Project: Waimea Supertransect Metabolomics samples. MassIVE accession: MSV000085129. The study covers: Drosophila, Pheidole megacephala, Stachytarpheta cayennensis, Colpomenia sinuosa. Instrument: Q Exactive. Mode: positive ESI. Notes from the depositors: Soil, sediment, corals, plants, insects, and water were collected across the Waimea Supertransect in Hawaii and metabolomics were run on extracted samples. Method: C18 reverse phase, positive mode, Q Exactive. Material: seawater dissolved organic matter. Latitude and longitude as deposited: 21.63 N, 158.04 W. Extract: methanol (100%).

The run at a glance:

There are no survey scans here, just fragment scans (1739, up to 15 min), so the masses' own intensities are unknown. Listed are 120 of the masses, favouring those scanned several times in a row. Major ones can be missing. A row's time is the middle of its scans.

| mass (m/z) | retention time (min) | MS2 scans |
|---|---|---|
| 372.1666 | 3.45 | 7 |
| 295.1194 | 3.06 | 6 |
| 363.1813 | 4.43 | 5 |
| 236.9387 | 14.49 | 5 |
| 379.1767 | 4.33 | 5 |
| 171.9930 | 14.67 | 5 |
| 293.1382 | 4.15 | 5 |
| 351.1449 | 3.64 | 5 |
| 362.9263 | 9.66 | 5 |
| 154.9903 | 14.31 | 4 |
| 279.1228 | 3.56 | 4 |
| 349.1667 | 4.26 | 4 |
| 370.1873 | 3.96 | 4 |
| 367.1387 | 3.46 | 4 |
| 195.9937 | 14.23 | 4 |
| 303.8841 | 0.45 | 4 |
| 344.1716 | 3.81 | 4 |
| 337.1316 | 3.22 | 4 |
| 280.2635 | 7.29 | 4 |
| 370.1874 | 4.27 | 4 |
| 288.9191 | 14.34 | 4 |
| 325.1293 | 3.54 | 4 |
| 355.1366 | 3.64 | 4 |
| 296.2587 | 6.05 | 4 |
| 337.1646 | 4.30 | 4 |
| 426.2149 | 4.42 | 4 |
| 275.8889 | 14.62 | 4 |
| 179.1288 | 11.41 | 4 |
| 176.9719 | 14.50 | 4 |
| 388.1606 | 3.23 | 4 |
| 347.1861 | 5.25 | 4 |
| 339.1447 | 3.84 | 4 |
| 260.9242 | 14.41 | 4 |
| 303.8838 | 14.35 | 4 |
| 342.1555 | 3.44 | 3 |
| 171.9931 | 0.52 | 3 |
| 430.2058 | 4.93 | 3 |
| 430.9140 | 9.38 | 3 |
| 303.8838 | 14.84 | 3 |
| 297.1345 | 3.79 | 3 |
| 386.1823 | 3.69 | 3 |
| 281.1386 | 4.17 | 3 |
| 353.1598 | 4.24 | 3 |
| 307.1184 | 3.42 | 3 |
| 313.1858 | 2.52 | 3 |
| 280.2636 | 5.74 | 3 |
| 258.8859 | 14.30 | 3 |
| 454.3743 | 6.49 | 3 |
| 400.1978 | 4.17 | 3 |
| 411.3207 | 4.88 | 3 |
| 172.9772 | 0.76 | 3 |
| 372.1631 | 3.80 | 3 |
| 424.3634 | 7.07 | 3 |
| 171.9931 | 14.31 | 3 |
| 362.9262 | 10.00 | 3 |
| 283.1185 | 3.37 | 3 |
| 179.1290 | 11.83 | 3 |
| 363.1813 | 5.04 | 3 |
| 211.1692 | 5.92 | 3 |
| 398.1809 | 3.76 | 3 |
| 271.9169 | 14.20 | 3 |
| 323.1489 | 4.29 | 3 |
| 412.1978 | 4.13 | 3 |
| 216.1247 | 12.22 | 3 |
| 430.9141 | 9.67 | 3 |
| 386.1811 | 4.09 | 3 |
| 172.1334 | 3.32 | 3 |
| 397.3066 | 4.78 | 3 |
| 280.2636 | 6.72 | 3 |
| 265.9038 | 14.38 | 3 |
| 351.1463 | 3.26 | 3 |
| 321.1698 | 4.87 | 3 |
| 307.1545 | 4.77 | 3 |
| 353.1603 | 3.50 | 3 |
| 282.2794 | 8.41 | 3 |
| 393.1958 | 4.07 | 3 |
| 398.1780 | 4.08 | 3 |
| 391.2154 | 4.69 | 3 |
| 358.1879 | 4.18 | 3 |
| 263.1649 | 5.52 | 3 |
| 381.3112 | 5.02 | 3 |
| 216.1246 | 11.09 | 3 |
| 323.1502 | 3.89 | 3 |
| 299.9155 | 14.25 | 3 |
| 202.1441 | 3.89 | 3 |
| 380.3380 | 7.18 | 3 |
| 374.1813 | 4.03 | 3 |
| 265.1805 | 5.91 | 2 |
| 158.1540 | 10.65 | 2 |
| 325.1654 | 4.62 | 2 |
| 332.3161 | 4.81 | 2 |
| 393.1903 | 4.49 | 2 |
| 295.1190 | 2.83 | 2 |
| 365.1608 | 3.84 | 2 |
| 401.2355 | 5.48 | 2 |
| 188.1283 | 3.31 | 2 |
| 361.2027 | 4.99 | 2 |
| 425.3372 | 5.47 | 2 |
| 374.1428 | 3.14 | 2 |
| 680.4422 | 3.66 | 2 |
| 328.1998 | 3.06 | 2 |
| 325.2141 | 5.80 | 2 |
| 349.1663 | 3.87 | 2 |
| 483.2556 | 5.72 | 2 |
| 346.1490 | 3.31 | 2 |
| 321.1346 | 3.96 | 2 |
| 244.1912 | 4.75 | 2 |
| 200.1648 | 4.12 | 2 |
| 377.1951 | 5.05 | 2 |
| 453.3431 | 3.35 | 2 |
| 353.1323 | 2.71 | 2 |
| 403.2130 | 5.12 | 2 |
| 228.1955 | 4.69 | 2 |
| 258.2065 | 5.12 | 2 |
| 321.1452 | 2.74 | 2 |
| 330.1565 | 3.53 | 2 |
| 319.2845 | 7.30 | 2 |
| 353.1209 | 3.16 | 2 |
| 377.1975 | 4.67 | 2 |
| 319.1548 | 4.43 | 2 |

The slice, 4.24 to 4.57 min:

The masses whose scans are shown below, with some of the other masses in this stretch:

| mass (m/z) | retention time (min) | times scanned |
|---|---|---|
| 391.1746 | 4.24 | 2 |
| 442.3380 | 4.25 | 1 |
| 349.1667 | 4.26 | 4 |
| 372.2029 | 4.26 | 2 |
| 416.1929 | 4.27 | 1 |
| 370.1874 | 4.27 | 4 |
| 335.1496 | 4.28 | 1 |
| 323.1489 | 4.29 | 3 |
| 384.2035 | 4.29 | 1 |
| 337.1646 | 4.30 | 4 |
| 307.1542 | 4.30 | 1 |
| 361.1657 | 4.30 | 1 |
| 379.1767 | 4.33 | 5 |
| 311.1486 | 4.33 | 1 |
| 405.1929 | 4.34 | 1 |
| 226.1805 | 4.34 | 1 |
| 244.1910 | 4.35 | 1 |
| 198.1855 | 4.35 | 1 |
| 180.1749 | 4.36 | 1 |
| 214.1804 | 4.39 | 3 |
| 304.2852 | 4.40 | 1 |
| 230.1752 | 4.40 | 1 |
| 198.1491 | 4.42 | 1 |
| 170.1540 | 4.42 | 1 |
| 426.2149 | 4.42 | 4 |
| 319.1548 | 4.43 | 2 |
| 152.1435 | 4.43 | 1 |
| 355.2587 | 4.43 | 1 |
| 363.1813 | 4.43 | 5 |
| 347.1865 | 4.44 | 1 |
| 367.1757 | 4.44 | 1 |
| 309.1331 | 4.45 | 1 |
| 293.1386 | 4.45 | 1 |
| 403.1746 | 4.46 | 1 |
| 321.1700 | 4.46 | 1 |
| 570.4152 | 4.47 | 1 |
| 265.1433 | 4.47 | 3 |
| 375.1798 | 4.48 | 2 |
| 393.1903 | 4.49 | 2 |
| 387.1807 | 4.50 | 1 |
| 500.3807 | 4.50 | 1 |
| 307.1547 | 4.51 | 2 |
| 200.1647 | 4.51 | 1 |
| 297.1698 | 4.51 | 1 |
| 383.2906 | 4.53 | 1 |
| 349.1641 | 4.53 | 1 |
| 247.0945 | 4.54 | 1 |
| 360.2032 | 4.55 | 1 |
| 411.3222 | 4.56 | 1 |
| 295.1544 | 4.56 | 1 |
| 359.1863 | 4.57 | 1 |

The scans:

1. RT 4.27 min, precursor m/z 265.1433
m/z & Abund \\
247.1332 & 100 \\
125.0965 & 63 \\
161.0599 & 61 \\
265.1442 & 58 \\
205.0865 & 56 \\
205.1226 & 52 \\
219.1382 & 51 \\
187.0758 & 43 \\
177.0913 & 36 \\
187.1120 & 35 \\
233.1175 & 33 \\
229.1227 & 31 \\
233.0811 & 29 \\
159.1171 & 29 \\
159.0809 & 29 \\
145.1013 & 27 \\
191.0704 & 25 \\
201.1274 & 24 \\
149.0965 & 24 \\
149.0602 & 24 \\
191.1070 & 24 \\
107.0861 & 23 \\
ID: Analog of parthenolide (C=C1C(=O)OC2C1CCC(C)=CCCC1(C)OC21); mass difference +15.9949, +O. So [M+H]+ of C15H20O4. The link is tentative.
Annotated peaks: 265.1442 = C15H21O4+ (precursor); 247.1332 = C15H19O3+ (H2O lost); 229.1227 = C15H17O2+ (2 H2O lost); 219.1382 = C14H19O2+ (CH2O2 lost); 205.1226 = C13H17O2+ (C2H4O2 lost); 205.0865 = C12H13O3+ (C3H8O lost); 201.1274 = C14H17O+ (CH2O2 + H2O lost); 191.1070 = C12H15O2+ (C3H6O2 lost); 191.0704 = C11H11O3+ (C4H10O lost); 187.1120 = C13H15O+ (C2H6O3 lost); 187.0758 = C12H11O2+; 177.0913 = C11H13O2+ (C4H8O2 lost); 159.1171 = C12H15+; 159.0809 = C11H11O+; 149.0965 = C10H13O+; 149.0602 = C9H9O2+; 145.1013 = C11H13+; 125.0965 = C8H13O+; 107.0861 = C8H11+

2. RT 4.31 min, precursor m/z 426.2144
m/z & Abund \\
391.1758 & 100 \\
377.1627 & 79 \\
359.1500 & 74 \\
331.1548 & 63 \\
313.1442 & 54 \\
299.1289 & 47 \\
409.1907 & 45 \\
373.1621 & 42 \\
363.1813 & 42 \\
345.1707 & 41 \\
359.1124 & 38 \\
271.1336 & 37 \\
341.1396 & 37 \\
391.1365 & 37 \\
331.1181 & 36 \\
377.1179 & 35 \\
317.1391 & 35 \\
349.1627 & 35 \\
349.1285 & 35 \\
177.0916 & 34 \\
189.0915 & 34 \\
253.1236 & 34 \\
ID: C21H32NO8+; most likely C21H28O8 as [M+NH4]+. No structure assigned.
Annotated peaks: 391.1758 = C21H27O7+ (H2O + NH3 lost); 377.1627 = C20H25O7+; 363.1813 = C20H27O6+ (CH5NO2 lost); 359.1500 = C20H23O6+; 349.1285 = C18H21O7+; 345.1707 = C20H25O5+; 341.1396 = C20H21O5+; 331.1548 = C19H23O5+; 331.1181 = C18H19O6+; 317.1391 = C18H21O5+; 313.1442 = C19H21O4+; 299.1289 = C18H19O4+; 189.0915 = C12H13O2+; 177.0916 = C11H13O2+

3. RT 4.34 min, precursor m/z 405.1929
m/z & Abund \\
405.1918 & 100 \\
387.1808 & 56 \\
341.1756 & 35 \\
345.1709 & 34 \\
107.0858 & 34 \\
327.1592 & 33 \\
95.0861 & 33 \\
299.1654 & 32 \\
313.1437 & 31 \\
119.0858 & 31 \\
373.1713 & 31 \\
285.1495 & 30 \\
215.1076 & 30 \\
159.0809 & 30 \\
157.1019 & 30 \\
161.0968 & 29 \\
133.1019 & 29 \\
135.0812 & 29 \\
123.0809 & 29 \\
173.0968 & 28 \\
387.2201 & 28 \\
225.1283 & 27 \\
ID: Ion formula probably C22H29O7+.
Possible structures for C22H28O7 [M+H]+ (probability): COC(=O)C1CC(OC)C(=O)C2C1(C)CCC1C(=O)OC(c3ccoc3)CC12C (14%); none of these (86%)
Annotated peaks: 405.1918 = C22H29O7+ (precursor); 387.1808 = C22H27O6+ (H2O lost); 345.1709 = C20H25O5+ (C2H4O2 lost); 341.1756 = C21H25O4+ (CH2O2 + H2O lost); 327.1592 = C20H23O4+ (C2H6O3 lost); 313.1437 = C19H21O4+ (C3H8O3 lost); 299.1654 = C19H23O3+; 285.1495 = C18H21O3+; 225.1283 = C16H17O+; 215.1076 = C14H15O2+; 173.0968 = C12H13O+; 161.0968 = C11H13O+; 159.0809 = C11H11O+; 157.1019 = C12H13+; 135.0812 = C9H11O+; 133.1019 = C10H13+; 123.0809 = C8H11O+; 119.0858 = C9H11+; 107.0858 = C8H11+; 95.0861 = C7H11+

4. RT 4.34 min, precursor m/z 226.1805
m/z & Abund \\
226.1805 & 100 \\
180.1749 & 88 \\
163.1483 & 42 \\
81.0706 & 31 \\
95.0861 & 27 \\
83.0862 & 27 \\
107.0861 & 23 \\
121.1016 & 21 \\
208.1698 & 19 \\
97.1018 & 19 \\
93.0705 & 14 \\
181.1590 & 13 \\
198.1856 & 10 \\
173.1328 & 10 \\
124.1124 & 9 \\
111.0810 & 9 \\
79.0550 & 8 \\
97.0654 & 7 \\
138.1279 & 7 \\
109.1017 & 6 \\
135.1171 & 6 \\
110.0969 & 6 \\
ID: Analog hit: Brassylic acid | O=C(O)CCCCCCCCCCCC(=O)O | [M+H-H2O]+ | delta -0.9840 | +HN -O. Ion formula C13H24NO2+. Suggests O replaced by NH (such as acid to amide). The scaffold is a hypothesis.
Annotated peaks: 226.1805 = C13H24NO2+ (precursor); 208.1698 = C13H22NO+ (H2O lost); 181.1590 = C12H21O+ (CH3NO lost); 180.1749 = C12H22N+ (CH2O2 lost); 173.1328 = C13H17+ (2 H2O + NH3 lost); 163.1483 = C12H19+ (CH5NO2 lost); 138.1279 = C9H16N+ (C4H8O2 lost); 135.1171 = C10H15+ (C3H9NO2 lost); 124.1124 = C8H14N+; 121.1016 = C9H13+; 111.0810 = C7H11O+; 110.0969 = C7H12N+; 109.1017 = C8H13+; 107.0861 = C8H11+; 97.1018 = C7H13+; 97.0654 = C6H9O+; 95.0861 = C7H11+; 93.0705 = C7H9+; 83.0862 = C6H11+; 81.0706 = C6H9+; 79.0550 = C6H7+

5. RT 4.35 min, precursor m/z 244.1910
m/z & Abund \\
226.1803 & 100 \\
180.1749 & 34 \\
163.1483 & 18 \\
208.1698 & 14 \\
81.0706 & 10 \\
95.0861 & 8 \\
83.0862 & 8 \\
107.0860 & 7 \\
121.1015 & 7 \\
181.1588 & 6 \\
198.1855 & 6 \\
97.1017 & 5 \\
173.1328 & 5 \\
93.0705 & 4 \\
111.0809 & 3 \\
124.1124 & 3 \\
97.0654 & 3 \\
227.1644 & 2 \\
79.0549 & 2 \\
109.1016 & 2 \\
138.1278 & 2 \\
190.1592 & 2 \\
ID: C13H26NO3+; most likely C13H25NO3 as [M+H]+. No structure assigned. Likely class: Fatty Acyls.
Possible structures for C13H25NO3 [M+H]+ (probability): 13-amino-13-oxotridecanoic acid, NC(=O)CCCCCCCCCCCC(=O)O (in silico) (21%); none of these (79%)
Annotated peaks: 226.1803 = C13H24NO2+ (H2O lost); 208.1698 = C13H22NO+ (2 H2O lost); 198.1855 = C12H24NO+ (CH2O2 lost); 181.1588 = C12H21O+ (CH5NO2 lost); 180.1749 = C12H22N+ (CH2O2 + H2O lost); 173.1328 = C13H17+; 163.1483 = C12H19+; 121.1015 = C9H13+; 107.0860 = C8H11+; 97.1017 = C7H13+; 95.0861 = C7H11+; 83.0862 = C6H11+; 81.0706 = C6H9+

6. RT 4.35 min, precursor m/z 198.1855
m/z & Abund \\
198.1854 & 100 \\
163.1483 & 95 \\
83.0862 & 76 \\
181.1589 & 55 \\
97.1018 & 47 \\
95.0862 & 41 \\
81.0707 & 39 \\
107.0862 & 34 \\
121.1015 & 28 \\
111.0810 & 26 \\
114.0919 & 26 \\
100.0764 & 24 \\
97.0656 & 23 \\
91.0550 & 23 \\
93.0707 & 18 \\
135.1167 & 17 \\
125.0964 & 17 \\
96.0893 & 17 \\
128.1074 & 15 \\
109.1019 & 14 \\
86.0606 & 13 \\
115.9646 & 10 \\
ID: The ion is C12H24NO+.
Annotated peaks: 198.1854 = C12H24NO+ (precursor); 181.1589 = C12H21O+ (NH3 lost); 163.1483 = C12H19+ (H2O + NH3 lost); 135.1167 = C10H15+; 128.1074 = C7H14NO+ (C5H10 lost); 125.0964 = C8H13O+ (C4H11N lost); 121.1015 = C9H13+; 114.0919 = C6H12NO+ (C6H12 lost); 111.0810 = C7H11O+ (C5H13N lost); 109.1019 = C8H13+ (C4H11NO lost); 107.0862 = C8H11+; 100.0764 = C5H10NO+ (C7H14 lost); 97.1018 = C7H13+; 97.0656 = C6H9O+; 95.0862 = C7H11+; 93.0707 = C7H9+; 91.0550 = C7H7+; 86.0606 = C4H8NO+; 83.0862 = C6H11+; 81.0707 = C6H9+

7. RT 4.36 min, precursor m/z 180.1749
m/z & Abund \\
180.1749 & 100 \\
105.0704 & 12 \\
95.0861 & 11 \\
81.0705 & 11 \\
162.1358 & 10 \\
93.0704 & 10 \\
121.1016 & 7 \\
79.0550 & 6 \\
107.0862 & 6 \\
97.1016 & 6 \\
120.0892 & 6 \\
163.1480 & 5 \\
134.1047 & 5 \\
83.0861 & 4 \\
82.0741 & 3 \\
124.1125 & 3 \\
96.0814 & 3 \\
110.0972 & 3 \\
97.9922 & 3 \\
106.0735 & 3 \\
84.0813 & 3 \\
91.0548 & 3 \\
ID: The ion is C12H22N+. May be an in-source fragment.
Annotated peaks: 180.1749 = C12H22N+ (precursor); 163.1480 = C12H19+ (NH3 lost); 124.1125 = C8H14N+ (C4H8 lost); 121.1016 = C9H13+ (C3H9N lost); 110.0972 = C7H12N+ (C5H10 lost); 107.0862 = C8H11+ (C4H11N lost); 97.1016 = C7H13+ (C5H9N lost); 96.0814 = C6H10N+ (C6H12 lost); 95.0861 = C7H11+ (C5H11N lost); 93.0704 = C7H9+ (C5H13N lost); 91.0548 = C7H7+; 84.0813 = C5H10N+ (C7H12 lost); 83.0861 = C6H11+ (C6H11N lost); 81.0705 = C6H9+ (C6H13N lost); 79.0550 = C6H7+

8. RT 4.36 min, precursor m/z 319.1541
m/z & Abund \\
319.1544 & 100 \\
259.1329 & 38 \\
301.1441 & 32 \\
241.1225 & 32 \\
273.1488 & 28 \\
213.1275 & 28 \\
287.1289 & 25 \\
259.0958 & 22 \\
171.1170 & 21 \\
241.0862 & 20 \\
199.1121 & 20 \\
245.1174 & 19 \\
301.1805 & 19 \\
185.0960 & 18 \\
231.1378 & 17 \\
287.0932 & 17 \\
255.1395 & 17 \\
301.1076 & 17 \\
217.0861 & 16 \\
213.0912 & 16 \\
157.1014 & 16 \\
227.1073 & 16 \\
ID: The ion is C18H23O5+.
Annotated peaks: 319.1544 = C18H23O5+ (precursor); 301.1441 = C18H21O4+ (H2O lost); 287.1289 = C17H19O4+ (CH4O lost); 273.1488 = C17H21O3+ (CH2O2 lost); 259.1329 = C16H19O3+ (C2H4O2 lost); 255.1395 = C17H19O2+ (CH2O2 + H2O lost); 245.1174 = C15H17O3+ (C3H6O2 lost); 241.1225 = C16H17O2+ (C2H6O3 lost); 241.0862 = C15H13O3+; 231.1378 = C15H19O2+ (C3H4O3 lost); 227.1073 = C15H15O2+ (C3H8O3 lost); 217.0861 = C13H13O3+; 213.1275 = C15H17O+; 213.0912 = C14H13O2+; 199.1121 = C14H15O+; 185.0960 = C13H13O+; 171.1170 = C13H15+; 157.1014 = C12H13+

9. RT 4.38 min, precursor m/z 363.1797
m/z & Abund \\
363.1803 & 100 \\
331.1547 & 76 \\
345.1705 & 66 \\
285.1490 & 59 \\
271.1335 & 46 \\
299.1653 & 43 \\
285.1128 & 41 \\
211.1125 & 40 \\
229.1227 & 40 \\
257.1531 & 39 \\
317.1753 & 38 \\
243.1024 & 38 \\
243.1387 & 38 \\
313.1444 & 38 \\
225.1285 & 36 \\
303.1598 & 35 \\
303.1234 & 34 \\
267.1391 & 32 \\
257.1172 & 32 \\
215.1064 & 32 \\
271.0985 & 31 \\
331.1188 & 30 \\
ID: The ion is C20H27O6+.
Annotated peaks: 363.1803 = C20H27O6+ (precursor); 345.1705 = C20H25O5+ (H2O lost); 331.1547 = C19H23O5+ (CH4O lost); 317.1753 = C19H25O4+ (CH2O2 lost); 313.1444 = C19H21O4+; 303.1598 = C18H23O4+ (C2H4O2 lost); 303.1234 = C17H19O5+ (C3H8O lost); 299.1653 = C19H23O3+ (CH2O2 + H2O lost); 285.1490 = C18H21O3+ (C2H6O3 lost); 285.1128 = C17H17O4+; 271.1335 = C17H19O3+ (C3H8O3 lost); 267.1391 = C18H19O2+; 257.1531 = C17H21O2+; 257.1172 = C16H17O3+; 243.1387 = C16H19O2+; 243.1024 = C15H15O3+; 229.1227 = C15H17O2+; 225.1285 = C16H17O+; 215.1064 = C14H15O2+; 211.1125 = C15H15O+

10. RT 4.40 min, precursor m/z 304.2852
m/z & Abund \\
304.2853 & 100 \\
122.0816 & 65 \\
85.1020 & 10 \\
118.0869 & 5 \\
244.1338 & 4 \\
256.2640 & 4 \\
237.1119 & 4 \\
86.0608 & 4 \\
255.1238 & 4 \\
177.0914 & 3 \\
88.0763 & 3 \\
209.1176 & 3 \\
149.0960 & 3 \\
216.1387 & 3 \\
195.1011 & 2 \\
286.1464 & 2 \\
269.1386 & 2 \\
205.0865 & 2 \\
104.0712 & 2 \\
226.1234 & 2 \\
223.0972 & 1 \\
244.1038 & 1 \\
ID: C17H38NO3+; most likely C17H37NO3 as [M+H]+. No structure assigned.
Possible structures for C17H37NO3 [M+H]+ (probability): N,N-bis(2-hydroxyethyl)tridecan-1-amine oxide, CCCCCCCCCCCCC[N+]([O-])(CCO)CCO (46%); none of these (54%)
Annotated peaks: 304.2853 = C17H38NO3+ (precursor); 256.2640 = C16H34NO+ (CH4O2 lost); 122.0816 = C4H12NO3+; 118.0869 = C5H12NO2+; 86.0608 = C4H8NO+; 85.1020 = C6H13+

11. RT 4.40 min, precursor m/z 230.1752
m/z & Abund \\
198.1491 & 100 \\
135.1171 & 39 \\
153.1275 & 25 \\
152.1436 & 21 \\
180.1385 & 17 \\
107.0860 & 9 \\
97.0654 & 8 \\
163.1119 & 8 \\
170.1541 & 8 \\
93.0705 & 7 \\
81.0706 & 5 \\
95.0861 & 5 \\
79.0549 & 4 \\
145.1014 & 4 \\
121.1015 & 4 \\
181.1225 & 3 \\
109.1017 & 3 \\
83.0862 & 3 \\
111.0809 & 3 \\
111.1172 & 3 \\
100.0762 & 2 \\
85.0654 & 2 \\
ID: C12H24NO3+; most likely C12H23NO3 as [M+H]+. No structure assigned.
Annotated peaks: 198.1491 = C11H20NO2+ (CH4O lost); 180.1385 = C11H18NO+; 170.1541 = C10H20NO+ (C2H4O2 lost); 163.1119 = C11H15O+; 153.1275 = C10H17O+ (C2H7NO2 lost); 152.1436 = C10H18N+ (C2H6O3 lost); 135.1171 = C10H15+; 107.0860 = C8H11+; 97.0654 = C6H9O+; 95.0861 = C7H11+; 93.0705 = C7H9+; 81.0706 = C6H9+

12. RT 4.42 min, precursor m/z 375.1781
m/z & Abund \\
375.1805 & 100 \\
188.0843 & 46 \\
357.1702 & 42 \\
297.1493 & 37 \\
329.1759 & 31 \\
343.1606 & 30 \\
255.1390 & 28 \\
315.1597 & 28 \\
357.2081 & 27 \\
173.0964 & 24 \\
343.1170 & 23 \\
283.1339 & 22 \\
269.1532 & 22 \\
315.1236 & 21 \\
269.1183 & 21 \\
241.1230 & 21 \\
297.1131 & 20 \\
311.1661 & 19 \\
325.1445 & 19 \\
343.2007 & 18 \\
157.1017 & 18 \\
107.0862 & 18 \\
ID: Ion formula probably C21H27O6+. A better scan would help confirm this.
Annotated peaks: 375.1805 = C21H27O6+ (precursor); 357.1702 = C21H25O5+ (H2O lost); 329.1759 = C20H25O4+ (CH2O2 lost); 325.1445 = C20H21O4+; 315.1597 = C19H23O4+ (C2H4O2 lost); 315.1236 = C18H19O5+ (C3H8O lost); 311.1661 = C20H23O3+ (CH2O2 + H2O lost); 297.1493 = C19H21O3+ (C2H6O3 lost); 297.1131 = C18H17O4+; 283.1339 = C18H19O3+ (C3H8O3 lost); 269.1532 = C18H21O2+; 269.1183 = C17H17O3+; 255.1390 = C17H19O2+; 241.1230 = C16H17O2+; 188.0843 = C12H12O2+•; 173.0964 = C12H13O+; 157.1017 = C12H13+; 107.0862 = C8H11+

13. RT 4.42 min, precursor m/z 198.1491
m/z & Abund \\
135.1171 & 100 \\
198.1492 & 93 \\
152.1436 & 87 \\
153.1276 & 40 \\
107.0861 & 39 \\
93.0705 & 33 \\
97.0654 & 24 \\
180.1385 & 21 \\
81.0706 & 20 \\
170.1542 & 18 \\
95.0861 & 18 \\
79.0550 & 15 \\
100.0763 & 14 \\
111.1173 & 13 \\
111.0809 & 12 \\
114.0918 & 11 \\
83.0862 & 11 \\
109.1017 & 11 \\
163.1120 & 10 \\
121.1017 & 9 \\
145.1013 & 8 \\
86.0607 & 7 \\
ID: The ion is C11H20NO2+.
Annotated peaks: 198.1492 = C11H20NO2+ (precursor); 180.1385 = C11H18NO+ (H2O lost); 170.1542 = C10H20NO+ (CO lost); 163.1120 = C11H15O+ (H2O + NH3 lost); 153.1276 = C10H17O+ (CH3NO lost); 152.1436 = C10H18N+ (CH2O2 lost); 145.1013 = C11H13+ (2 H2O + NH3 lost); 135.1171 = C10H15+ (CH5NO2 lost); 121.1017 = C9H13+ (C2H7NO2 lost); 114.0918 = C6H12NO+ (C5H8O lost); 111.1173 = C8H15+ (C3H5NO2 lost); 111.0809 = C7H11O+ (C4H9NO lost); 109.1017 = C8H13+ (C3H7NO2 lost); 107.0861 = C8H11+ (C3H9NO2 lost); 100.0763 = C5H10NO+ (C6H10O lost); 97.0654 = C6H9O+; 95.0861 = C7H11+; 93.0705 = C7H9+; 86.0607 = C4H8NO+; 83.0862 = C6H11+; 81.0706 = C6H9+; 79.0550 = C6H7+

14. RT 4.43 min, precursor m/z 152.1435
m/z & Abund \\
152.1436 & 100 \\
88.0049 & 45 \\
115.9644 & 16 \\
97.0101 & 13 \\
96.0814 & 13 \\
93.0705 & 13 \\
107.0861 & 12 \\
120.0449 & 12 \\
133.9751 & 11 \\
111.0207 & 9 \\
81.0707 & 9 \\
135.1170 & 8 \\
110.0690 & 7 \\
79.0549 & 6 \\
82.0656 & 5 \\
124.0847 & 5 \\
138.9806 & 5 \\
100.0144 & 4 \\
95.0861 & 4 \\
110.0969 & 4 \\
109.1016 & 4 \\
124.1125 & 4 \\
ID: The ion is C10H18N+. This ion alone may not settle the call.

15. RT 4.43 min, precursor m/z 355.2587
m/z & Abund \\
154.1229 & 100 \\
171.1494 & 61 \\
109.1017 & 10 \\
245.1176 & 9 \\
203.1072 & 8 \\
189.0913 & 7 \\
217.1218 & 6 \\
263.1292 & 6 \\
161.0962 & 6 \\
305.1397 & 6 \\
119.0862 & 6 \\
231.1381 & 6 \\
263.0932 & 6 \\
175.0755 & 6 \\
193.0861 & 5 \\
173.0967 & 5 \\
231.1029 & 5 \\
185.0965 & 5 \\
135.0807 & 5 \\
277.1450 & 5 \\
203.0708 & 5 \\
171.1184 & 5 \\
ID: Ranked ion formulas (unconfirmed): C19H35N2O4+, score 0.39. Small ions: 119.0862 C9H11+, 109.1017 C8H13+.

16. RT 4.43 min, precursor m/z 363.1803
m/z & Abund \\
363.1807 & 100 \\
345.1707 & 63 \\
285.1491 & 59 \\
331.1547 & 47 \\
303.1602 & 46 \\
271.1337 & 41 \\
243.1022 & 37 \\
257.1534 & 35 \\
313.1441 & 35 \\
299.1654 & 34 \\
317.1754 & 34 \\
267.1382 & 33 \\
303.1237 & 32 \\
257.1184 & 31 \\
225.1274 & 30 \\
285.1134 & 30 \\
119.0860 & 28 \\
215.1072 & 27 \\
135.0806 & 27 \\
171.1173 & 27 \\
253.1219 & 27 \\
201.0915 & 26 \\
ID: C20H27O6+; most likely C20H26O6 as [M+H]+. No structure assigned.
Annotated peaks: 363.1807 = C20H27O6+ (precursor); 345.1707 = C20H25O5+ (H2O lost); 331.1547 = C19H23O5+ (CH4O lost); 317.1754 = C19H25O4+ (CH2O2 lost); 313.1441 = C19H21O4+; 303.1602 = C18H23O4+ (C2H4O2 lost); 303.1237 = C17H19O5+ (C3H8O lost); 299.1654 = C19H23O3+ (CH2O2 + H2O lost); 285.1491 = C18H21O3+ (C2H6O3 lost); 285.1134 = C17H17O4+; 271.1337 = C17H19O3+ (C3H8O3 lost); 267.1382 = C18H19O2+; 257.1534 = C17H21O2+; 257.1184 = C16H17O3+; 253.1219 = C17H17O2+; 243.1022 = C15H15O3+; 225.1274 = C16H17O+; 215.1072 = C14H15O2+; 201.0915 = C13H13O2+; 171.1173 = C13H15+; 135.0806 = C9H11O+; 119.0860 = C9H11+

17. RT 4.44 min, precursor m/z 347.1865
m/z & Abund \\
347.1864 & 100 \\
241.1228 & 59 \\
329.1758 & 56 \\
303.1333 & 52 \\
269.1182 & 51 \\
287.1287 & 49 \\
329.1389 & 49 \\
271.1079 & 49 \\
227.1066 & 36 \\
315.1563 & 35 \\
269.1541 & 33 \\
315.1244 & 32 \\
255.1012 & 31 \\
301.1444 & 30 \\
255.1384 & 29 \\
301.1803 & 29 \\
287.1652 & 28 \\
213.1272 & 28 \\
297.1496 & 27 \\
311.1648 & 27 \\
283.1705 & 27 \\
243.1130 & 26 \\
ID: C20H27O5+; most likely C20H26O5 as [M+H]+. No structure assigned.
Annotated peaks: 347.1864 = C20H27O5+ (precursor); 329.1758 = C20H25O4+ (H2O lost); 311.1648 = C20H23O3+ (2 H2O lost); 301.1803 = C19H25O3+ (CH2O2 lost); 301.1444 = C18H21O4+ (C2H6O lost); 297.1496 = C19H21O3+; 287.1652 = C18H23O3+ (C2H4O2 lost); 287.1287 = C17H19O4+ (C3H8O lost); 283.1705 = C19H23O2+ (CH2O2 + H2O lost); 269.1541 = C18H21O2+ (C2H6O3 lost); 269.1182 = C17H17O3+; 255.1384 = C17H19O2+ (C3H8O3 lost); 241.1228 = C16H17O2+; 227.1066 = C15H15O2+; 213.1272 = C15H17O+

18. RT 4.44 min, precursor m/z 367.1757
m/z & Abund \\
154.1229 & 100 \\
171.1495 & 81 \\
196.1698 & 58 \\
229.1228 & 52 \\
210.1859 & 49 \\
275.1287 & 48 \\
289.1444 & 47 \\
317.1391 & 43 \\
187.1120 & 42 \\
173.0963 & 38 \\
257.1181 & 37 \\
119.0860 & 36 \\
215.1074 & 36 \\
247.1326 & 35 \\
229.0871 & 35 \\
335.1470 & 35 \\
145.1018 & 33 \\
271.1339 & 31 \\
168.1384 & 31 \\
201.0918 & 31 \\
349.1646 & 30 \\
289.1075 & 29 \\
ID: C19H27O7+; most likely C19H26O7 as [M+H]+. No structure assigned.
Annotated peaks: 349.1646 = C19H25O6+ (H2O lost); 317.1391 = C18H21O5+; 289.1444 = C17H21O4+ (C2H6O3 lost); 289.1075 = C16H17O5+; 275.1287 = C16H19O4+ (C3H8O3 lost); 271.1339 = C17H19O3+; 257.1181 = C16H17O3+; 247.1326 = C15H19O3+; 229.1228 = C15H17O2+; 215.1074 = C14H15O2+; 201.0918 = C13H13O2+; 187.1120 = C13H15O+; 173.0963 = C12H13O+; 145.1018 = C11H13+; 119.0860 = C9H11+

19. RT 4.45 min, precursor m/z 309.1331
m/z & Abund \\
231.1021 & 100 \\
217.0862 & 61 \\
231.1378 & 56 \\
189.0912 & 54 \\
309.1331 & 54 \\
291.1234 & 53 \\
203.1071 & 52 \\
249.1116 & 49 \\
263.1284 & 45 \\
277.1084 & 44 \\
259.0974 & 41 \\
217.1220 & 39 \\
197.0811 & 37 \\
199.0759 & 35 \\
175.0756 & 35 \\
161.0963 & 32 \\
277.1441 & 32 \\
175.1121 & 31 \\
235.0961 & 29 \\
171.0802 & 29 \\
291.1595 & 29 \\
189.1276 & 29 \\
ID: C16H21O6+; most likely C16H20O6 as [M+H]+. No structure assigned.
Annotated peaks: 309.1331 = C16H21O6+ (precursor); 291.1234 = C16H19O5+ (H2O lost); 277.1084 = C15H17O5+ (CH4O lost); 263.1284 = C15H19O4+ (CH2O2 lost); 259.0974 = C15H15O4+; 249.1116 = C14H17O4+ (C2H4O2 lost); 235.0961 = C13H15O4+ (C3H6O2 lost); 231.1378 = C15H19O2+ (CH2O4 lost); 231.1021 = C14H15O3+ (C2H6O3 lost); 217.1220 = C14H17O2+ (C2H4O4 lost); 217.0862 = C13H13O3+ (C3H8O3 lost); 203.1071 = C13H15O2+; 199.0759 = C13H11O2+; 197.0811 = C10H13O4+; 189.1276 = C13H17O+; 189.0912 = C12H13O2+; 175.1121 = C12H15O+; 175.0756 = C11H11O2+; 171.0802 = C12H11O+; 161.0963 = C11H13O+

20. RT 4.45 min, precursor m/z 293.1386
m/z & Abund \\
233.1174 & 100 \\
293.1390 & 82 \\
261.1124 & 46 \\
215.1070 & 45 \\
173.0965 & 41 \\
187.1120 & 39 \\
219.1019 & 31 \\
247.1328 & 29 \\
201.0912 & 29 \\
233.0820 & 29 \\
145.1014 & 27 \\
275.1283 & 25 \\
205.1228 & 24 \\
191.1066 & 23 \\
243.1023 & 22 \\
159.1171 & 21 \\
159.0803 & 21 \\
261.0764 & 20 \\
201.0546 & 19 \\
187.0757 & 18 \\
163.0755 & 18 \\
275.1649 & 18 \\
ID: The ion is C16H21O5+.
Annotated peaks: 293.1390 = C16H21O5+ (precursor); 275.1283 = C16H19O4+ (H2O lost); 261.1124 = C15H17O4+ (CH4O lost); 247.1328 = C15H19O3+ (CH2O2 lost); 243.1023 = C15H15O3+; 233.1174 = C14H17O3+ (C2H4O2 lost); 233.0820 = C13H13O4+ (C3H8O lost); 219.1019 = C13H15O3+ (C3H6O2 lost); 215.1070 = C14H15O2+ (C2H6O3 lost); 205.1228 = C13H17O2+ (C3H4O3 lost); 201.0912 = C13H13O2+ (C3H8O3 lost); 191.1066 = C12H15O2+; 187.1120 = C13H15O+; 187.0757 = C12H11O2+; 173.0965 = C12H13O+; 163.0755 = C10H11O2+; 159.1171 = C12H15+; 159.0803 = C11H11O+; 145.1014 = C11H13+

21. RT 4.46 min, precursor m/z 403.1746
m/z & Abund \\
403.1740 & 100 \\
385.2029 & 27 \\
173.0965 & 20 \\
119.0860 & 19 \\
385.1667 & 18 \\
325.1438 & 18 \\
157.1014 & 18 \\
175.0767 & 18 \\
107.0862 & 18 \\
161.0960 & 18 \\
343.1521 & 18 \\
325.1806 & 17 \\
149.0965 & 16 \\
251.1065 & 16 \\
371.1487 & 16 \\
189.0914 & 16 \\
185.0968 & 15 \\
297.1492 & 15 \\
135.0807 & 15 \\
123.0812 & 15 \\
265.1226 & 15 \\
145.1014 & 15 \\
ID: Ion formula probably C22H27O7+.
Annotated peaks: 403.1740 = C22H27O7+ (precursor); 385.1667 = C22H25O6+ (H2O lost); 371.1487 = C21H23O6+ (CH4O lost); 325.1806 = C21H25O3+ (CH2O4 lost); 325.1438 = C20H21O4+ (C2H6O3 lost); 297.1492 = C19H21O3+; 265.1226 = C18H17O2+; 251.1065 = C17H15O2+; 189.0914 = C12H13O2+; 185.0968 = C13H13O+; 175.0767 = C11H11O2+; 173.0965 = C12H13O+; 161.0960 = C11H13O+; 157.1014 = C12H13+; 149.0965 = C10H13O+; 145.1014 = C11H13+; 135.0807 = C9H11O+; 123.0812 = C8H11O+; 119.0860 = C9H11+; 107.0862 = C8H11+

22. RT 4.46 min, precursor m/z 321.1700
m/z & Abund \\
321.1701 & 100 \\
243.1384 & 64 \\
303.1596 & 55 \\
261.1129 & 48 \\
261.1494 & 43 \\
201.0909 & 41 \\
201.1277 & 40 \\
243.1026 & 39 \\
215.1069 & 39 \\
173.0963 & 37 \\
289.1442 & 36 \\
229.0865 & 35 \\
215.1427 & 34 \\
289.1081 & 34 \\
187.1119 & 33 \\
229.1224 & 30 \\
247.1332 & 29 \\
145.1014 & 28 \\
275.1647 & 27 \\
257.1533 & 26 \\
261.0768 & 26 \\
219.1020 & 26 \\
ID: The ion is C18H25O5+.
Annotated peaks: 321.1701 = C18H25O5+ (precursor); 303.1596 = C18H23O4+ (H2O lost); 289.1442 = C17H21O4+ (CH4O lost); 275.1647 = C17H23O3+ (CH2O2 lost); 261.1494 = C16H21O3+ (C2H4O2 lost); 261.1129 = C15H17O4+ (C3H8O lost); 257.1533 = C17H21O2+ (CH2O2 + H2O lost); 247.1332 = C15H19O3+ (C3H6O2 lost); 243.1384 = C16H19O2+ (C2H6O3 lost); 243.1026 = C15H15O3+; 229.1224 = C15H17O2+ (C3H8O3 lost); 219.1020 = C13H15O3+; 215.1427 = C15H19O+; 215.1069 = C14H15O2+; 201.1277 = C14H17O+; 201.0909 = C13H13O2+; 187.1119 = C13H15O+; 173.0963 = C12H13O+; 145.1014 = C11H13+

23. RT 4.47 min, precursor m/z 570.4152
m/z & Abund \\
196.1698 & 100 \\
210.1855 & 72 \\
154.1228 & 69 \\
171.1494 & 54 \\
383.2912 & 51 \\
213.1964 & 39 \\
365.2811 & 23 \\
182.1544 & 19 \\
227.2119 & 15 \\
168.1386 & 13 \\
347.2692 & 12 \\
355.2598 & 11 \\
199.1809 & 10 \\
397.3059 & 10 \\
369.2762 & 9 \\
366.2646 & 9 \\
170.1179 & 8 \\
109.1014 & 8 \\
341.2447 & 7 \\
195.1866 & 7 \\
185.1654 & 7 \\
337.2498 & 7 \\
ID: Ion formula probably C30H56N3O7+. A better scan would help confirm this.
Annotated peaks: 397.3059 = C22H41N2O4+; 383.2912 = C21H39N2O4+; 369.2762 = C20H37N2O4+; 366.2646 = C21H36NO4+; 365.2811 = C21H37N2O3+; 355.2598 = C19H35N2O4+; 347.2692 = C21H35N2O2+; 341.2447 = C18H33N2O4+; 337.2498 = C19H33N2O3+; 227.2119 = C13H27N2O+; 213.1964 = C12H25N2O+; 210.1855 = C13H24NO+; 199.1809 = C11H23N2O+; 196.1698 = C12H22NO+; 195.1866 = C12H23N2+; 185.1654 = C10H21N2O+; 182.1544 = C11H20NO+; 171.1494 = C9H19N2O+; 170.1179 = C9H16NO2+; 168.1386 = C10H18NO+; 154.1228 = C9H16NO+; 109.1014 = C8H13+

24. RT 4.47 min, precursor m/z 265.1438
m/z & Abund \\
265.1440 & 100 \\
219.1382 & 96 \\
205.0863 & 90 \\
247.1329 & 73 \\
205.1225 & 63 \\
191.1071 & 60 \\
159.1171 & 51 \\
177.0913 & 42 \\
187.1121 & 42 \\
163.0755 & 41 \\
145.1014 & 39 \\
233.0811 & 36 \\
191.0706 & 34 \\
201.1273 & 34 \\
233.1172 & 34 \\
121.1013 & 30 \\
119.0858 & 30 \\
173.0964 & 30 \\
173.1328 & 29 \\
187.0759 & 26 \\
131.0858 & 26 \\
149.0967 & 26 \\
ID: The ion is C15H21O4+.
Annotated peaks: 265.1440 = C15H21O4+ (precursor); 247.1329 = C15H19O3+ (H2O lost); 233.1172 = C14H17O3+ (CH4O lost); 219.1382 = C14H19O2+ (CH2O2 lost); 205.1225 = C13H17O2+ (C2H4O2 lost); 205.0863 = C12H13O3+ (C3H8O lost); 201.1273 = C14H17O+ (CH2O2 + H2O lost); 191.1071 = C12H15O2+ (C3H6O2 lost); 191.0706 = C11H11O3+ (C4H10O lost); 187.1121 = C13H15O+ (C2H6O3 lost); 187.0759 = C12H11O2+; 177.0913 = C11H13O2+ (C4H8O2 lost); 173.1328 = C13H17+ (C2H4O4 lost); 173.0964 = C12H13O+ (C3H8O3 lost); 163.0755 = C10H11O2+; 159.1171 = C12H15+; 149.0967 = C10H13O+; 145.1014 = C11H13+; 131.0858 = C10H11+; 121.1013 = C9H13+; 119.0858 = C9H11+

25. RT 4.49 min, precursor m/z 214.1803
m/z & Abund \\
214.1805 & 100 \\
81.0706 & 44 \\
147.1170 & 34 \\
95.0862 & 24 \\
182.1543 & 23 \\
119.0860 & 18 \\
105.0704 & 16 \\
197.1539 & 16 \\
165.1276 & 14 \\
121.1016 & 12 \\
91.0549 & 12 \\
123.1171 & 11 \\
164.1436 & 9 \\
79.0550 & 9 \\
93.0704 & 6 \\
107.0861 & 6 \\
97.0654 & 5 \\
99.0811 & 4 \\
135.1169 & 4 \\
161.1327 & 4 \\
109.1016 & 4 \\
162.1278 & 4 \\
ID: The ion is C12H24NO2+.
Annotated peaks: 214.1805 = C12H24NO2+ (precursor); 197.1539 = C12H21O2+ (NH3 lost); 182.1543 = C11H20NO+ (CH4O lost); 165.1276 = C11H17O+; 164.1436 = C11H18N+; 162.1278 = C11H16N+; 161.1327 = C12H17+ (2 H2O + NH3 lost); 147.1170 = C11H15+; 135.1169 = C10H15+; 123.1171 = C9H15+ (C3H9NO2 lost); 121.1016 = C9H13+; 119.0860 = C9H11+; 109.1016 = C8H13+; 107.0861 = C8H11+; 105.0704 = C8H9+; 99.0811 = C6H11O+; 97.0654 = C6H9O+; 95.0862 = C7H11+; 93.0704 = C7H9+; 91.0549 = C7H7+; 81.0706 = C6H9+; 79.0550 = C6H7+

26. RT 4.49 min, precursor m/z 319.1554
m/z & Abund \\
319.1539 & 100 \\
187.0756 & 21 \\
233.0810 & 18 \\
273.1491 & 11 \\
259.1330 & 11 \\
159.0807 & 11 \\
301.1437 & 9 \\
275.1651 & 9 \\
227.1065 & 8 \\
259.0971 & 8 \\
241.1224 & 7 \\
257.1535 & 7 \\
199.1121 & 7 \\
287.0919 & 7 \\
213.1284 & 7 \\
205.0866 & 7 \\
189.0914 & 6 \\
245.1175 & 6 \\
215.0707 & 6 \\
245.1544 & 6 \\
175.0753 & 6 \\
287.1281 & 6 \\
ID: The ion is C18H23O5+.
Annotated peaks: 319.1539 = C18H23O5+ (precursor); 301.1437 = C18H21O4+ (H2O lost); 287.1281 = C17H19O4+ (CH4O lost); 275.1651 = C17H23O3+ (CO2 lost); 273.1491 = C17H21O3+ (CH2O2 lost); 259.1330 = C16H19O3+ (C2H4O2 lost); 259.0971 = C15H15O4+ (C3H8O lost); 257.1535 = C17H21O2+ (CH2O3 lost); 245.1544 = C16H21O2+ (C2H2O3 lost); 245.1175 = C15H17O3+ (C3H6O2 lost); 241.1224 = C16H17O2+ (C2H6O3 lost); 233.0810 = C13H13O4+ (C5H10O lost); 227.1065 = C15H15O2+ (C3H8O3 lost); 215.0707 = C13H11O3+; 213.1284 = C15H17O+; 205.0866 = C12H13O3+; 199.1121 = C14H15O+; 189.0914 = C12H13O2+; 187.0756 = C12H11O2+; 175.0753 = C11H11O2+; 159.0807 = C11H11O+

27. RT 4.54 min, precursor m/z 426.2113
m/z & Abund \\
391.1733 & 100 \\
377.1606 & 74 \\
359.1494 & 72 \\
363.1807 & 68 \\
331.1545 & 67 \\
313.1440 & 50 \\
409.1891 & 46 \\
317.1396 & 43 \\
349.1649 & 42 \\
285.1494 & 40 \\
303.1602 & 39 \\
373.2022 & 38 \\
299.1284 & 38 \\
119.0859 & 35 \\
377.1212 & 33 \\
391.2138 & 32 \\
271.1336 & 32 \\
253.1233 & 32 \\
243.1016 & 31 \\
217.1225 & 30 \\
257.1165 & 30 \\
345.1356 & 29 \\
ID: C21H32NO8+; most likely C21H28O8 as [M+NH4]+. No structure assigned.
Annotated peaks: 409.1891 = C21H29O8+ (NH3 lost); 377.1606 = C20H25O7+; 363.1807 = C20H27O6+ (CH5NO2 lost); 359.1494 = C20H23O6+; 349.1649 = C19H25O6+ (C2H7NO2 lost); 345.1356 = C19H21O6+; 331.1545 = C19H23O5+; 317.1396 = C18H21O5+; 313.1440 = C19H21O4+; 303.1602 = C18H23O4+; 299.1284 = C18H19O4+; 285.1494 = C18H21O3+; 217.1225 = C14H17O2+; 119.0859 = C9H11+

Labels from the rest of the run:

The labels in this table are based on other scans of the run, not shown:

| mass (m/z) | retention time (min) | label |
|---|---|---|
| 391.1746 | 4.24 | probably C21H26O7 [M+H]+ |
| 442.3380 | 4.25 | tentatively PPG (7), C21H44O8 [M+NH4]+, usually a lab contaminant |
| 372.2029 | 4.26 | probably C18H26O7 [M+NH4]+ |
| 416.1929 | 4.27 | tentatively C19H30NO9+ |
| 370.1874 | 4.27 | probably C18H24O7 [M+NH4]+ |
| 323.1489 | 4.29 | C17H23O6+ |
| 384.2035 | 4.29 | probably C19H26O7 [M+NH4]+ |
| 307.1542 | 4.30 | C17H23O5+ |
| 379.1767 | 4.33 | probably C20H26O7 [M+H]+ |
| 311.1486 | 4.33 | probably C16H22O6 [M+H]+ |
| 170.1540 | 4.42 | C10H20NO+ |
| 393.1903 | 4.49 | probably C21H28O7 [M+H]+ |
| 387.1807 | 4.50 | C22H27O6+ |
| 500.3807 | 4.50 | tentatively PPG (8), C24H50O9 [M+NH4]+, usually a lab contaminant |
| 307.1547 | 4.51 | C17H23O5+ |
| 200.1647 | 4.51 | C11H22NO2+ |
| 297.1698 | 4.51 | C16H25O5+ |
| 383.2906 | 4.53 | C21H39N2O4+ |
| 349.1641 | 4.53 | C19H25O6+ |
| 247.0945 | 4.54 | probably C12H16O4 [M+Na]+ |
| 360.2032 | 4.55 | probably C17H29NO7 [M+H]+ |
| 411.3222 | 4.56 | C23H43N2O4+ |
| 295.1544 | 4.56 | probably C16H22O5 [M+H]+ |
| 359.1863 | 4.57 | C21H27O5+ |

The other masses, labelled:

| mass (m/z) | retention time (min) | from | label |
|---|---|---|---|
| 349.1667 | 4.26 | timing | probably [M+H-H2O]+ of the molecule that gives 384.2035 (C19H26O7) |
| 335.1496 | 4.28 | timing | probably [M+H-H2O]+ of the molecule that gives 370.1874 (C18H24O7) |
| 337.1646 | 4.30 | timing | probably [M+H-H2O]+ of the molecule that gives 372.2029 (C18H26O7) |
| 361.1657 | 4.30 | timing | probably [M+H-H2O]+ of the molecule that gives 379.1767 (C20H26O7) |
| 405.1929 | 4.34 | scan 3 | tentatively C22H29O7+ |
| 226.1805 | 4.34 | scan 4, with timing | probably [M+H-H2O]+ of the molecule that gives 244.1910 (C13H25NO3) |
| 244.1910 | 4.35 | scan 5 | probably C13H25NO3 [M+H]+ |
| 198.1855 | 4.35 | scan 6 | C12H24NO+ |
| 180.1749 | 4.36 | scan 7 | C12H22N+ |
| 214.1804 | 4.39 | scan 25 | C12H24NO2+ |
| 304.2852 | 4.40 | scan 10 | probably C17H37NO3 [M+H]+ |
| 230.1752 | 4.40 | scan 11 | probably C12H23NO3 [M+H]+ |
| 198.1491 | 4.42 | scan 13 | C11H20NO2+ |
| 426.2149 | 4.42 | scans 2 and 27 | probably C21H28O8 [M+NH4]+ |
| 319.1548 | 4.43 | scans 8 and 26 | C18H23O5+ |
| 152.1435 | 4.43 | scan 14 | probably C10H18N+ |
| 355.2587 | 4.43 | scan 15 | not assigned |
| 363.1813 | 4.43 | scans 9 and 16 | probably C20H26O6 [M+H]+ |
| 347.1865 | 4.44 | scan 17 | probably C20H26O5 [M+H]+ |
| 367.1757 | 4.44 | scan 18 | probably C19H26O7 [M+H]+ |
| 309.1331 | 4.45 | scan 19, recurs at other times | probably C16H20O6 [M+H]+ (perhaps background, or a peak's tail) |
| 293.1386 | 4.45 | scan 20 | C16H21O5+ |
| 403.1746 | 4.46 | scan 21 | tentatively C22H27O7+ |
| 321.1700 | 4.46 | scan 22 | C18H25O5+ |
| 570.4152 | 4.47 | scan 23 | tentatively C30H56N3O7+ |
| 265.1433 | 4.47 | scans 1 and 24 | probably C15H20O4 [M+H]+ |
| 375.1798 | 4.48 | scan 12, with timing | probably [M+H-H2O]+ of the molecule that gives 393.1903 (C21H28O7) |

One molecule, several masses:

- At 4.26 min, 2 masses probably come from one molecule, C18H26O7: 372.2029 [M+NH4]+ and 337.1646 [M+H-H2O]+.
- At 4.27 min, 2 masses probably come from one molecule, C18H24O7: 370.1874 [M+NH4]+ and 335.1496 [M+H-H2O]+.
- At 4.29 min, 2 masses probably come from one molecule, C19H26O7: 384.2035 [M+NH4]+ and 349.1667 [M+H-H2O]+.
- At 4.33 min, 2 masses probably come from one molecule, C20H26O7: 379.1767 [M+H]+ and 361.1657 [M+H-H2O]+.
- At 4.35 min, 2 masses probably come from one molecule, C13H25NO3: 244.1910 [M+H]+ and 226.1805 [M+H-H2O]+.
- At 4.49 min, 2 masses probably come from one molecule, C21H28O7: 393.1903 [M+H]+ and 375.1798 [M+H-H2O]+.